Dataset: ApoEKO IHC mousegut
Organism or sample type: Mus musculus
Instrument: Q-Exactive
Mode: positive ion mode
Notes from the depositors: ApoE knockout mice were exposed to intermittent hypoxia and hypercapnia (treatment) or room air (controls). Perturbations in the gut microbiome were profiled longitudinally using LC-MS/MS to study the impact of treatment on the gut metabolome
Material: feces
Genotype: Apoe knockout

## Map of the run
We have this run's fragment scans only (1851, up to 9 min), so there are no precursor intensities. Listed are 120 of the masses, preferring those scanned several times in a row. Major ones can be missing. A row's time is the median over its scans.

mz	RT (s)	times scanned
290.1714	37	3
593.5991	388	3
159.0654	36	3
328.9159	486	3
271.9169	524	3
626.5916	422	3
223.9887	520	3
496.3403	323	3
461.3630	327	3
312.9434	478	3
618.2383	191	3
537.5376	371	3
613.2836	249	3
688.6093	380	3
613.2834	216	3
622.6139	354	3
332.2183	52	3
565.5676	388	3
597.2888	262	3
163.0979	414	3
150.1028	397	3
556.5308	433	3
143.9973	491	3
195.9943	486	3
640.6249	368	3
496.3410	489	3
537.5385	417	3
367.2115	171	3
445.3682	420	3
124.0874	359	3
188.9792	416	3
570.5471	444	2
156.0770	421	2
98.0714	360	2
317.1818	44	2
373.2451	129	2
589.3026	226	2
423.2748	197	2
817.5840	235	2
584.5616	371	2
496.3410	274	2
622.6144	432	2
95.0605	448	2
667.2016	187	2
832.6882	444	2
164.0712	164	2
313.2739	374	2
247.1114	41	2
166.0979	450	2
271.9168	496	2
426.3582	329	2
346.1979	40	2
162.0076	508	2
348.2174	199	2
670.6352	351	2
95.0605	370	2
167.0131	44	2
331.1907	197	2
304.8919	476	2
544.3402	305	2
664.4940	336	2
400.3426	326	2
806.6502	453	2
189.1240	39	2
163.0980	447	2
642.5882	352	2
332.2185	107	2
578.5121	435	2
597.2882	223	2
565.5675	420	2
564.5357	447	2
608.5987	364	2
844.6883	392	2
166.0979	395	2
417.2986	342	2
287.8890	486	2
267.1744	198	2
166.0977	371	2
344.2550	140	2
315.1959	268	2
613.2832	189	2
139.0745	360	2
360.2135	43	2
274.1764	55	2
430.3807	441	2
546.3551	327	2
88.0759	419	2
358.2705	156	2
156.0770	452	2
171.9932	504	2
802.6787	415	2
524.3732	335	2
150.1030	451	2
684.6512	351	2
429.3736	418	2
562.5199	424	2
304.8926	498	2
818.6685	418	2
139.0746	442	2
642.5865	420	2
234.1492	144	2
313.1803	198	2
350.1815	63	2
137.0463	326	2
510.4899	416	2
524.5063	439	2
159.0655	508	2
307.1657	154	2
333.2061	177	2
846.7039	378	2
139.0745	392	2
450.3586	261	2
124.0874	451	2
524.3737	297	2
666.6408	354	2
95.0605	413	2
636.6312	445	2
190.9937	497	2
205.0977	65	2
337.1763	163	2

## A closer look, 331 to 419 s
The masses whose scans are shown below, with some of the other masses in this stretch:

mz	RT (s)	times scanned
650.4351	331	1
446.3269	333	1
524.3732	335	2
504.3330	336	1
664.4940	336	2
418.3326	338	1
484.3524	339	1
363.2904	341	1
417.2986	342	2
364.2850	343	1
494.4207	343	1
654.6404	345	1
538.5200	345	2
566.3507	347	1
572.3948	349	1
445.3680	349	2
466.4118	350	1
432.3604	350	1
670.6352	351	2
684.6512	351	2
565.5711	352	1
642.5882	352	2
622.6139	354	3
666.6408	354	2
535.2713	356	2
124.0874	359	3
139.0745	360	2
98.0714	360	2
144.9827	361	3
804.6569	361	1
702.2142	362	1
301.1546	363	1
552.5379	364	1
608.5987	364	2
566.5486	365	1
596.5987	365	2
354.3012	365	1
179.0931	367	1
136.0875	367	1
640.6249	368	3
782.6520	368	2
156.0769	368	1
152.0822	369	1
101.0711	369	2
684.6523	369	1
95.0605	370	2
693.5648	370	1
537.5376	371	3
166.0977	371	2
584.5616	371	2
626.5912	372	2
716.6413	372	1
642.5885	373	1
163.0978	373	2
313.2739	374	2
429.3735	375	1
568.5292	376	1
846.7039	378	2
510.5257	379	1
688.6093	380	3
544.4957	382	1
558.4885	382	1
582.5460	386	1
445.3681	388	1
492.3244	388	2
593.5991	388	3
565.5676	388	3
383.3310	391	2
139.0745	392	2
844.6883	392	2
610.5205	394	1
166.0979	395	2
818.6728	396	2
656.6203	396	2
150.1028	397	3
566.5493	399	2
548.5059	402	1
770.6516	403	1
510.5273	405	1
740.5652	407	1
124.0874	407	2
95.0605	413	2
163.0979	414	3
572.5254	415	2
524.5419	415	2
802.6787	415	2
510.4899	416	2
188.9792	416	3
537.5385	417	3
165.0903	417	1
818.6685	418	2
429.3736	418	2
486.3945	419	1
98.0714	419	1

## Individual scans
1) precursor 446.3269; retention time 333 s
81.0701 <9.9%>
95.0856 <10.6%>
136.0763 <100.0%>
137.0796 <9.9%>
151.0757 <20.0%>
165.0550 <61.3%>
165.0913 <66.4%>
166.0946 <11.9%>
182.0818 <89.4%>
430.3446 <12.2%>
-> C27H43NO4, seen as [M+H]+: FA 18:1 amide of tyrosine. The chain is known only by its carbons and double bonds. Compound class: N-acyl amide.
Annotated peaks:
182.0818 C9H12NO3+
165.0913 C10H13O2+
165.0550 C9H9O3+
151.0757 C9H11O2+
136.0763 C8H10NO+
95.0856 C7H11+
81.0701 C6H9+

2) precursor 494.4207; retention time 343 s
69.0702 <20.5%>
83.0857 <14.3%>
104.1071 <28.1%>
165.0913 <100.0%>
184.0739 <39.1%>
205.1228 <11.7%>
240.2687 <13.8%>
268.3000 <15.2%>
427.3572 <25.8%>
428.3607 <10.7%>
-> Fragments with one fitting formula: 104.1071 C5H14NO+, 83.0857 C6H11+, 69.0702 C5H9+.

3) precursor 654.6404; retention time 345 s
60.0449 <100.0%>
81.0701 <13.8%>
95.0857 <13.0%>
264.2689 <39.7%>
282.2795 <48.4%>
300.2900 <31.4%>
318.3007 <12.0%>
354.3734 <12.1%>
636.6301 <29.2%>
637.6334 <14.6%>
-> Tentatively the lipid Cer 41:0;O3 (C41H83NO4, [M+H]+). Estimated probability 0.58.
Annotated peaks:
636.6301 C41H82NO3+
354.3734 C23H48NO+
318.3007 C18H40NO3+
300.2900 C18H38NO2+
282.2795 C18H36NO+
264.2689 C18H34N+
95.0857 C7H11+
81.0701 C6H9+
60.0449 C2H6NO+

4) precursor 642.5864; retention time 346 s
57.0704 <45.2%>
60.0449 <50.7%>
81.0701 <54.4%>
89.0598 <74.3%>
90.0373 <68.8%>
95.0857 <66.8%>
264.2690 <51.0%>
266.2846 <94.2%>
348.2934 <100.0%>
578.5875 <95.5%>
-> C39H80NO3S+; most likely C39H79NO3S as [M+H]+. No structure assigned. Estimated probability 0.81.
Annotated peaks:
578.5875 C38H76NO2+
348.2934 C19H42NO2S+
266.2846 C18H36N+
264.2690 C18H34N+
95.0857 C7H11+
90.0373 C3H8NS+
81.0701 C6H9+
60.0449 C2H6NO+
57.0704 C4H9+

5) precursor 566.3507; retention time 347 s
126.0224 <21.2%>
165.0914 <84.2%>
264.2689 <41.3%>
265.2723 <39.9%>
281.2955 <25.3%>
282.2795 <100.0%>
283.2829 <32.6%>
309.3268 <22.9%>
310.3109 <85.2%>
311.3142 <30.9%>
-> Tentative composition C31H52NO6S+. A better scan would help confirm this. Estimated probability 0.70.
Annotated peaks:
310.3109 C20H40NO+
282.2795 C18H36NO+
264.2689 C18H34N+
165.0914 C10H13O2+
126.0224 C2H8NO3S+

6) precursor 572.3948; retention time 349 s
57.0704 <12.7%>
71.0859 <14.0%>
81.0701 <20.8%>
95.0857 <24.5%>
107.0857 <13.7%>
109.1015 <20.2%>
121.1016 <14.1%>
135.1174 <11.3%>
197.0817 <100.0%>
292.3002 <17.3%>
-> C34H54NO6+; most likely C34H50O6 as [M+NH4]+. No structure assigned. Estimated probability 0.81.
Annotated peaks:
292.3002 C20H38N+
197.0817 C10H13O4+
135.1174 C10H15+
121.1016 C9H13+
109.1015 C8H13+
107.0857 C8H11+
95.0857 C7H11+
81.0701 C6H9+
71.0859 C5H11+
57.0704 C4H9+

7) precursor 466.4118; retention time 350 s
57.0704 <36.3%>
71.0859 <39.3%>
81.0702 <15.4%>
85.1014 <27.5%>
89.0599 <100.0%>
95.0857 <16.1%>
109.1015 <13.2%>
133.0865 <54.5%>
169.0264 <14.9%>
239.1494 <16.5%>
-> Tentatively CCCCCCCCCCCCCCCOCCOCCOCCOCCOCCO or a related isomer (C25H52O6, [M+NH4]+). Estimated probability 0.53. Class: Organooxygen compounds.
Annotated peaks:
239.1494 C10H23O6+
109.1015 C8H13+
95.0857 C7H11+
85.1014 C6H13+
81.0702 C6H9+
71.0859 C5H11+
57.0704 C4H9+

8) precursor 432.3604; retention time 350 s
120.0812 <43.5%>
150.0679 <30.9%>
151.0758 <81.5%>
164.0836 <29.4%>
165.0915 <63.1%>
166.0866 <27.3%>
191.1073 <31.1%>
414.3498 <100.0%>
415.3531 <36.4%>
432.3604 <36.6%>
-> Precursor loses H2O to 414.3498. Formula candidates: C26H46N3O2+, score 0.56. If right, neutral C26H45N3O2, [M+H]+. Under C26H46N3O2+: fragment formulas: 414.3498 C26H44N3O+, 191.1073 C12H15O2+, 166.0866 C9H12NO2+, 165.0915 C10H13O2+, 151.0758 C9H11O2+, 120.0812 C8H10N+.

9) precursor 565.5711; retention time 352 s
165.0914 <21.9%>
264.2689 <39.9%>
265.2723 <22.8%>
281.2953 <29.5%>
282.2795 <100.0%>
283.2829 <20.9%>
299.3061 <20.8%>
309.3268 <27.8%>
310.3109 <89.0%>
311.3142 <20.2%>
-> Not annotated.

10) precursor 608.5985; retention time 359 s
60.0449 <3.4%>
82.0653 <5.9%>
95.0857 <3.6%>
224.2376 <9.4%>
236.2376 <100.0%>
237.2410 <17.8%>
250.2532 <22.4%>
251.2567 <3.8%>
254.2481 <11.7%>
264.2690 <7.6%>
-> C39H78NO3+; most likely C39H77NO3 as [M+H]+. No structure assigned. Estimated probability 0.92. Class: Sphingolipids.
Annotated peaks:
264.2690 C18H34N+
254.2481 C16H32NO+
250.2532 C17H32N+
236.2376 C16H30N+
224.2376 C15H30N+
82.0653 C5H8N+

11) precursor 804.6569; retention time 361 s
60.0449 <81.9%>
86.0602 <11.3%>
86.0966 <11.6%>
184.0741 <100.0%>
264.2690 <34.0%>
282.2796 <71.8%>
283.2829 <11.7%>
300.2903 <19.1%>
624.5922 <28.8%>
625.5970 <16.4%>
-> Precursor loses C6H12O6 to 624.5922. Fragments with one fitting formula: 86.0966 C5H12N+, 86.0602 C4H8NO+, 60.0449 C2H6NO+.

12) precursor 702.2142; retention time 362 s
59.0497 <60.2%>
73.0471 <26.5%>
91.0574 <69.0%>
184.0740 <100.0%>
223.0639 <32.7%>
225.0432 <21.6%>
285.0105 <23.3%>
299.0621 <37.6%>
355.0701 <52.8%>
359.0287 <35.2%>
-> Reads as siloxane background ion. Estimated probability 0.95.

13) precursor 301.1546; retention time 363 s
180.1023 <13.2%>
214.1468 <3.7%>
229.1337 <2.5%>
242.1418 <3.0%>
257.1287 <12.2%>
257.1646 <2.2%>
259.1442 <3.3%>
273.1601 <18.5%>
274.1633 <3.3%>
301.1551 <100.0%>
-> Ion formula C17H21N2O3+; adduct and structure open. A better scan would help confirm this. Estimated probability 0.94.
Annotated peaks:
301.1551 C17H21N2O3+ (precursor)
273.1601 C16H21N2O2+
259.1442 C15H19N2O2+
257.1646 C16H21N2O+
257.1287 C15H17N2O2+
242.1418 C15H18N2O+•
229.1337 C14H17N2O+
214.1468 C14H18N2+•
180.1023 C10H14NO2+

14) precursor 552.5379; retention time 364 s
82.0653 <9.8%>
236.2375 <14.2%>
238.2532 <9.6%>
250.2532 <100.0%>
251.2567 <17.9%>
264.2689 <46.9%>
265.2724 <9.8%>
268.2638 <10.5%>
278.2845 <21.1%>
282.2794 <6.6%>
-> [M+H]+ of Cer 35:1;O2, C35H69NO3 (rule-based lipid annotation). Sum composition; the individual chains are not resolved.
Annotated peaks:
282.2794 C18H36NO+
278.2845 C19H36N+
268.2638 C17H34NO+
264.2689 C18H34N+
250.2532 C17H32N+
238.2532 C16H32N+
236.2375 C16H30N+
82.0653 C5H8N+

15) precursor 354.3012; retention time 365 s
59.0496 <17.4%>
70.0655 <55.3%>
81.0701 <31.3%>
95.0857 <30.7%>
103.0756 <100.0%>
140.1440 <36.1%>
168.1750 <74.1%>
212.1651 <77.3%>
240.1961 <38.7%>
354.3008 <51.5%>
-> Ion formula C21H40NO3+; adduct and structure open. A better scan would help confirm this. Estimated probability 0.94.
Annotated peaks:
354.3008 C21H40NO3+ (precursor)
240.1961 C14H26NO2+
212.1651 C12H22NO2+
168.1750 C11H22N+
140.1440 C9H18N+
103.0756 C5H11O2+
95.0857 C7H11+
81.0701 C6H9+
70.0655 C4H8N+
59.0496 C3H7O+

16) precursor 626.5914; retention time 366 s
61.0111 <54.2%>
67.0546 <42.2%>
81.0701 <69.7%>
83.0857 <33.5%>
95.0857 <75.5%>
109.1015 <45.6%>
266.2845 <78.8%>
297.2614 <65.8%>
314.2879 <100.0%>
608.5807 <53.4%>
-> Tentative composition C39H80NO2S+. Estimated probability 0.59.
Annotated peaks:
608.5807 C39H78NOS+
314.2879 C19H40NS+
297.2614 C19H37S+
266.2845 C18H36N+
109.1015 C8H13+
95.0857 C7H11+
83.0857 C6H11+
81.0701 C6H9+
67.0546 C5H7+
61.0111 C2H5S+
Ranked candidates for C39H79NO2S [M+H]+:
12% CCCCCCCCCCCCCCCCCCCC(=O)NC(CSC)C(O)CCCCCCCCCCCCCCC (in silico)
88% not listed

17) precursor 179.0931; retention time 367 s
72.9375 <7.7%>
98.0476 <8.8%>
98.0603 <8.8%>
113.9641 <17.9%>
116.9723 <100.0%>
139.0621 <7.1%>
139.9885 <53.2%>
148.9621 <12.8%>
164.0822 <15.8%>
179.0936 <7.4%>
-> Tentative composition C8H11N4O+. This ion alone may not settle the call. Much of the strong signal is not assigned to this ion.

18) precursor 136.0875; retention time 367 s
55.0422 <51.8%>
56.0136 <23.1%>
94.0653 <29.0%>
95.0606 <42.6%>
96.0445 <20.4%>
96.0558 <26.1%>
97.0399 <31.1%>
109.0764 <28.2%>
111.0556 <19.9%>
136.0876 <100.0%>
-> Tentative composition C7H10N3+. A better scan would help confirm this. Estimated probability 0.81.
Annotated peaks:
136.0876 C7H10N3+ (precursor)
109.0764 C6H9N2+
96.0558 C4H6N3+
95.0606 C5H7N2+
94.0653 C6H8N+

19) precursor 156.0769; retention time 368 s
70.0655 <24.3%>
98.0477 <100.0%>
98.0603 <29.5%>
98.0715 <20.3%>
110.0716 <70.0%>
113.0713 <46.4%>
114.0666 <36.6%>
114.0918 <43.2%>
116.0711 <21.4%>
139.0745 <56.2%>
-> C6H10N3O2+; most likely C6H9N3O2 as [M+H]+. No structure assigned. Estimated probability 0.73.
Annotated peaks:
139.0745 C6H9N3O+•
116.0711 C5H10NO2+
114.0666 C4H8N3O+
113.0713 C5H9N2O+
110.0716 C5H8N3+
98.0715 C4H8N3+
98.0603 C5H8NO+
70.0655 C4H8N+

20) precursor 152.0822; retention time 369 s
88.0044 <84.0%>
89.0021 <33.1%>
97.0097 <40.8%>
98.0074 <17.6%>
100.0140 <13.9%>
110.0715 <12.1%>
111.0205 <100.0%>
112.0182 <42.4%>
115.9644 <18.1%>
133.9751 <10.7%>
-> Tentative composition C7H10N3O+. The call may need more than this one scan. Much of the strong signal is not assigned to this ion.

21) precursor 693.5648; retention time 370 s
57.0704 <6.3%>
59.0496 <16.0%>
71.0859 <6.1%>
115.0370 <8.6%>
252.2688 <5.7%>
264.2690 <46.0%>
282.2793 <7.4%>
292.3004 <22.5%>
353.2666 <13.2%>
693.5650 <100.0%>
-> Tentative composition C40H78NaO7+. A better scan would help confirm this.

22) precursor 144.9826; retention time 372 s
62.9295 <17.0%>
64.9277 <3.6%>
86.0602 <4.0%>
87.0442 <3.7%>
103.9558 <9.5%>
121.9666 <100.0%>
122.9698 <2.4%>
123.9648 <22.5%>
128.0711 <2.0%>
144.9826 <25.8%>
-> Reads as inorganic or metal-containing ion. Estimated probability 0.80.

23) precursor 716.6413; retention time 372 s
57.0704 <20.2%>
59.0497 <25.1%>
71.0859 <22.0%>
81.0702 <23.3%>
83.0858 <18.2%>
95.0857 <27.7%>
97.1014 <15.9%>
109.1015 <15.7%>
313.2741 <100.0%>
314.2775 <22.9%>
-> Formula candidates: C42H86NO7+, score 0.88. Under C42H86NO7+: fragments: 313.2741 C19H37O3+, 109.1015 C8H13+, 97.1014 C7H13+, 95.0857 C7H11+, 83.0858 C6H11+, 81.0702 C6H9+, 71.0859 C5H11+, 59.0497 C3H7O+, 57.0704 C4H9+.

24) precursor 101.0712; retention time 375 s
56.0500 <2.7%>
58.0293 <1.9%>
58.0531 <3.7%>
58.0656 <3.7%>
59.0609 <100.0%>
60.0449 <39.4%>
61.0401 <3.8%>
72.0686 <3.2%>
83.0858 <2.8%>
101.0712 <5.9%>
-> Tentative composition C4H9N2O+. Estimated probability 0.88.
Annotated peaks:
101.0712 C4H9N2O+ (precursor)
60.0449 C2H6NO+
59.0609 C2H7N2+

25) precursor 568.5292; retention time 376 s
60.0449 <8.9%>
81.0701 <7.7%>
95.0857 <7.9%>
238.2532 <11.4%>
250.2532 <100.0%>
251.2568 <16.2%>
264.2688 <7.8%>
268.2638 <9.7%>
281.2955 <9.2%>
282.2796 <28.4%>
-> Probably Cer 35:1;O3, C35H69NO4, as [M+H]+. Estimated probability 0.89.
Annotated peaks:
282.2796 C18H36NO+
268.2638 C17H34NO+
264.2688 C18H34N+
250.2532 C17H32N+
238.2532 C16H32N+
95.0857 C7H11+
81.0701 C6H9+
60.0449 C2H6NO+

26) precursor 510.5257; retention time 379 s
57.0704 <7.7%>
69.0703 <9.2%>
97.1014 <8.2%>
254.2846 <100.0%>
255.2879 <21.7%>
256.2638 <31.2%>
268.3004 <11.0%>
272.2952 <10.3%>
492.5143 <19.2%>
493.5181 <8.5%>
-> Ion C33H68NO2+; neutral C33H67NO2, RDBE 1; structure open.
Annotated peaks:
492.5143 C33H66NO+
272.2952 C17H38NO+
268.3004 C18H38N+
256.2638 C16H34NO+
254.2846 C17H36N+
97.1014 C7H13+
69.0703 C5H9+
57.0704 C4H9+

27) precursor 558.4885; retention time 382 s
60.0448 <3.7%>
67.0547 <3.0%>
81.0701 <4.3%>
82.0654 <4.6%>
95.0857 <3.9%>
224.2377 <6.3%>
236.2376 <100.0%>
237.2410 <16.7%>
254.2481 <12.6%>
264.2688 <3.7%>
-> Tentatively the lipid Cer 36:5;O2 (C36H63NO3, [M+H]+). Estimated probability 0.57.
Annotated peaks:
254.2481 C16H32NO+
236.2376 C16H30N+
224.2377 C15H30N+
82.0654 C5H8N+
81.0701 C6H9+

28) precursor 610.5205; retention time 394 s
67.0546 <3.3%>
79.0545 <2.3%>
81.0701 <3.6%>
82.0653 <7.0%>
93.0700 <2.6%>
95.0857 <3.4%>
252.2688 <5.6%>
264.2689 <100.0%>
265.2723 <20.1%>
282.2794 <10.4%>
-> Probably Cer 40:7;O2, C40H67NO3, as [M+H]+. Estimated probability 0.79.
Annotated peaks:
282.2794 C18H36NO+
264.2689 C18H34N+
252.2688 C17H34N+
82.0653 C5H8N+

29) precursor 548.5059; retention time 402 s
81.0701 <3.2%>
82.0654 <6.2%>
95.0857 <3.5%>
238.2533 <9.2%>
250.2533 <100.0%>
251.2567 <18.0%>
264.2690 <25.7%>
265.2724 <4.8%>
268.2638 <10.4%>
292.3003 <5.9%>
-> C35H66NO3+; most likely C35H65NO3 as [M+H]+. No structure assigned. Estimated probability 0.94.
Annotated peaks:
292.3003 C20H38N+
268.2638 C17H34NO+
264.2690 C18H34N+
250.2533 C17H32N+
238.2533 C16H32N+
82.0654 C5H8N+

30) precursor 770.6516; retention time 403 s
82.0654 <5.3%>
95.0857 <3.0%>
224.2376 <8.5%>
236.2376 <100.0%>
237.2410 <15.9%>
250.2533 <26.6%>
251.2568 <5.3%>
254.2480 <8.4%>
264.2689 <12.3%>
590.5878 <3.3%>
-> Tentatively the lipid HexCer 39:1;O2 (C45H87NO8, [M+H]+). Estimated probability 0.59.
Annotated peaks:
264.2689 C18H34N+
254.2480 C16H32NO+
250.2533 C17H32N+
236.2376 C16H30N+
224.2376 C15H30N+
82.0654 C5H8N+

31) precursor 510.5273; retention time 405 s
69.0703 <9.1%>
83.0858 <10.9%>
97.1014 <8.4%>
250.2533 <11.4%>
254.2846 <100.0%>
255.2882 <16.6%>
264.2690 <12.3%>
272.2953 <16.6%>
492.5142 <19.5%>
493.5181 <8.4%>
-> Fragments with one fitting formula: 97.1014 C7H13+, 83.0858 C6H11+, 69.0703 C5H9+.

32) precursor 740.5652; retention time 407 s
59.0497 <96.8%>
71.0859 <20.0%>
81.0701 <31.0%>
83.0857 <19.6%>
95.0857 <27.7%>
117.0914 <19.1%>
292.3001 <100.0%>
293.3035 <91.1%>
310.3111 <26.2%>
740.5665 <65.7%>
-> Probably HexCer 34:0;O3, C40H79NO9, as [M+Na]+. This ion alone may not settle the call. Estimated probability 0.83.
Annotated peaks:
740.5665 C40H79NNaO9+ (precursor)
310.3111 C20H40NO+
292.3001 C20H38N+
117.0914 C6H13O2+
95.0857 C7H11+
83.0857 C6H11+
81.0701 C6H9+
71.0859 C5H11+
59.0497 C3H7O+

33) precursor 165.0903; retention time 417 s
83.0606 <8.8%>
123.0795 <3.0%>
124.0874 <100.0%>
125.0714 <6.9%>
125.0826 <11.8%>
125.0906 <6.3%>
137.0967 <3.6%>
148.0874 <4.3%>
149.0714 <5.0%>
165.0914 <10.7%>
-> C10H13O2+; most likely C10H12O2 as [M+H]+. No structure assigned.

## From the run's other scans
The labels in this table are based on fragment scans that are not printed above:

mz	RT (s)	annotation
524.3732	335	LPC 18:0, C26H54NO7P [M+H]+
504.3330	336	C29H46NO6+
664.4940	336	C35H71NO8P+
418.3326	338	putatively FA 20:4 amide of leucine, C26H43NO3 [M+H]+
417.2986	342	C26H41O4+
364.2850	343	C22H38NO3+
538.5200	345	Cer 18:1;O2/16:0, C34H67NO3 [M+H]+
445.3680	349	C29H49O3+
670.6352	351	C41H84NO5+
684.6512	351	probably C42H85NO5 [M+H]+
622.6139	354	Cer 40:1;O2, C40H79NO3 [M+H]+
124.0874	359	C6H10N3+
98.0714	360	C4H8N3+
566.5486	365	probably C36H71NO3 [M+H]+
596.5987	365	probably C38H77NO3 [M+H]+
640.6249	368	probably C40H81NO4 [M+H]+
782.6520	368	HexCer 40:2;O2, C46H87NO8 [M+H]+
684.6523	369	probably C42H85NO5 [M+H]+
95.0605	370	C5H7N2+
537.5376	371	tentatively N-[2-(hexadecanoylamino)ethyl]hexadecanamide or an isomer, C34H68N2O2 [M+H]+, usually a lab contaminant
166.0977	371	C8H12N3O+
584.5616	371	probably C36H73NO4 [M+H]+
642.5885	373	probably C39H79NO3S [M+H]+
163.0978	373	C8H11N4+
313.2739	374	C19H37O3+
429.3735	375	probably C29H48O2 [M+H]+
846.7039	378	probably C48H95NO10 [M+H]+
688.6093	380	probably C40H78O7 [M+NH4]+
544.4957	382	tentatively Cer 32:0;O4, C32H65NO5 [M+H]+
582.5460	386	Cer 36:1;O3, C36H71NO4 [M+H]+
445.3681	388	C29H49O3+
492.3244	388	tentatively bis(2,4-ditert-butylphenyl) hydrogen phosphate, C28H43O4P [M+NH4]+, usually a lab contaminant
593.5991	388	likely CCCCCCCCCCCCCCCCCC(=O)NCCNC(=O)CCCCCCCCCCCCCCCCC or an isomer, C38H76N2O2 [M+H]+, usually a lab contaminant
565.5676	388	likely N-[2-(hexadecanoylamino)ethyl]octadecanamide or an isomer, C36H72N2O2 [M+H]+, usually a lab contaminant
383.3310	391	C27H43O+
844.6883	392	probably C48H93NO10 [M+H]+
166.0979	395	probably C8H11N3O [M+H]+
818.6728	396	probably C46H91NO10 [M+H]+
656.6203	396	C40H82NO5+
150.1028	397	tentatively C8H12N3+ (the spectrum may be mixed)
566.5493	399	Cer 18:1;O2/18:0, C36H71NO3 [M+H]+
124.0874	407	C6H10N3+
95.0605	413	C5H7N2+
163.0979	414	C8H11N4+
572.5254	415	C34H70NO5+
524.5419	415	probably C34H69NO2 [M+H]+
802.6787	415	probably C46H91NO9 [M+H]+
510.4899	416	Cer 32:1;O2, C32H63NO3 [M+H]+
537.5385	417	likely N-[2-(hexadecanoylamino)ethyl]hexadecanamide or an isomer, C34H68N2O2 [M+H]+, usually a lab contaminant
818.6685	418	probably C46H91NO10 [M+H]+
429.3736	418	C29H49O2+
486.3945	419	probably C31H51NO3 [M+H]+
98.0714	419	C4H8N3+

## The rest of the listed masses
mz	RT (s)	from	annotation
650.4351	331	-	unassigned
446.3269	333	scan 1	putatively FA 18:1 amide of tyrosine, C27H43NO4 [M+H]+
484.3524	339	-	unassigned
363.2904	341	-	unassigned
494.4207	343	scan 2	unassigned
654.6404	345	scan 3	tentatively Cer 41:0;O3, C41H83NO4 [M+H]+
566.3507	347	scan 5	tentatively C31H52NO6S+
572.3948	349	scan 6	probably C34H50O6 [M+NH4]+
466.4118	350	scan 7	tentatively CCCCCCCCCCCCCCCOCCOCCOCCOCCOCCO or an isomer, C25H52O6 [M+NH4]+, usually a lab contaminant
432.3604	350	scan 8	unassigned
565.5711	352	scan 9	unassigned
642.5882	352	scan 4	probably C39H79NO3S [M+H]+
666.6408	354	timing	probably [M+H-H2O]+ of the molecule that gives 684.6512 (C42H85NO5)
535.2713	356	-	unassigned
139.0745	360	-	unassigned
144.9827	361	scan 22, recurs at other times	probably an inorganic or metal-containing ion (perhaps background, or a peak's tail)
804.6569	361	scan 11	unassigned
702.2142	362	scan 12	probably a siloxane background ion
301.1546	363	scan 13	probably C17H21N2O3+
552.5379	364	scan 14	Cer 35:1;O2, C35H69NO3 [M+H]+
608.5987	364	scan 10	probably C39H77NO3 [M+H]+
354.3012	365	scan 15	probably C21H40NO3+
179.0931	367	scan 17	tentatively C8H11N4O+ (the spectrum may be mixed)
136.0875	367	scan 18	tentatively C7H10N3+
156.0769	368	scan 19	probably C6H9N3O2 [M+H]+
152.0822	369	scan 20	tentatively C7H10N3O+ (the spectrum may be mixed)
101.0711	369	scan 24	tentatively C4H9N2O+
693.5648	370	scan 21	tentatively C40H78NaO7+
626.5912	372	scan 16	tentatively C39H80NO2S+
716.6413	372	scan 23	unassigned
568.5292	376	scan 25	likely Cer 35:1;O3, C35H69NO4 [M+H]+
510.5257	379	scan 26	C33H68NO2+
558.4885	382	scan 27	tentatively Cer 36:5;O2, C36H63NO3 [M+H]+
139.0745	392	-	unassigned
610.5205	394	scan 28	likely Cer 40:7;O2, C40H67NO3 [M+H]+
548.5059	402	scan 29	probably C35H65NO3 [M+H]+
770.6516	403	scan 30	tentatively HexCer 39:1;O2, C45H87NO8 [M+H]+
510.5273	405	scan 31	unassigned
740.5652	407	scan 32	likely HexCer 34:0;O3, C40H79NO9 [M+Na]+
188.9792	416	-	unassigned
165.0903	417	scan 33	probably C10H12O2 [M+H]+

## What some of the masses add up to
- At 351 s, 2 masses probably come from one molecule, C42H85NO5: 684.6512 [M+H]+ and 666.6408 [M+H-H2O]+.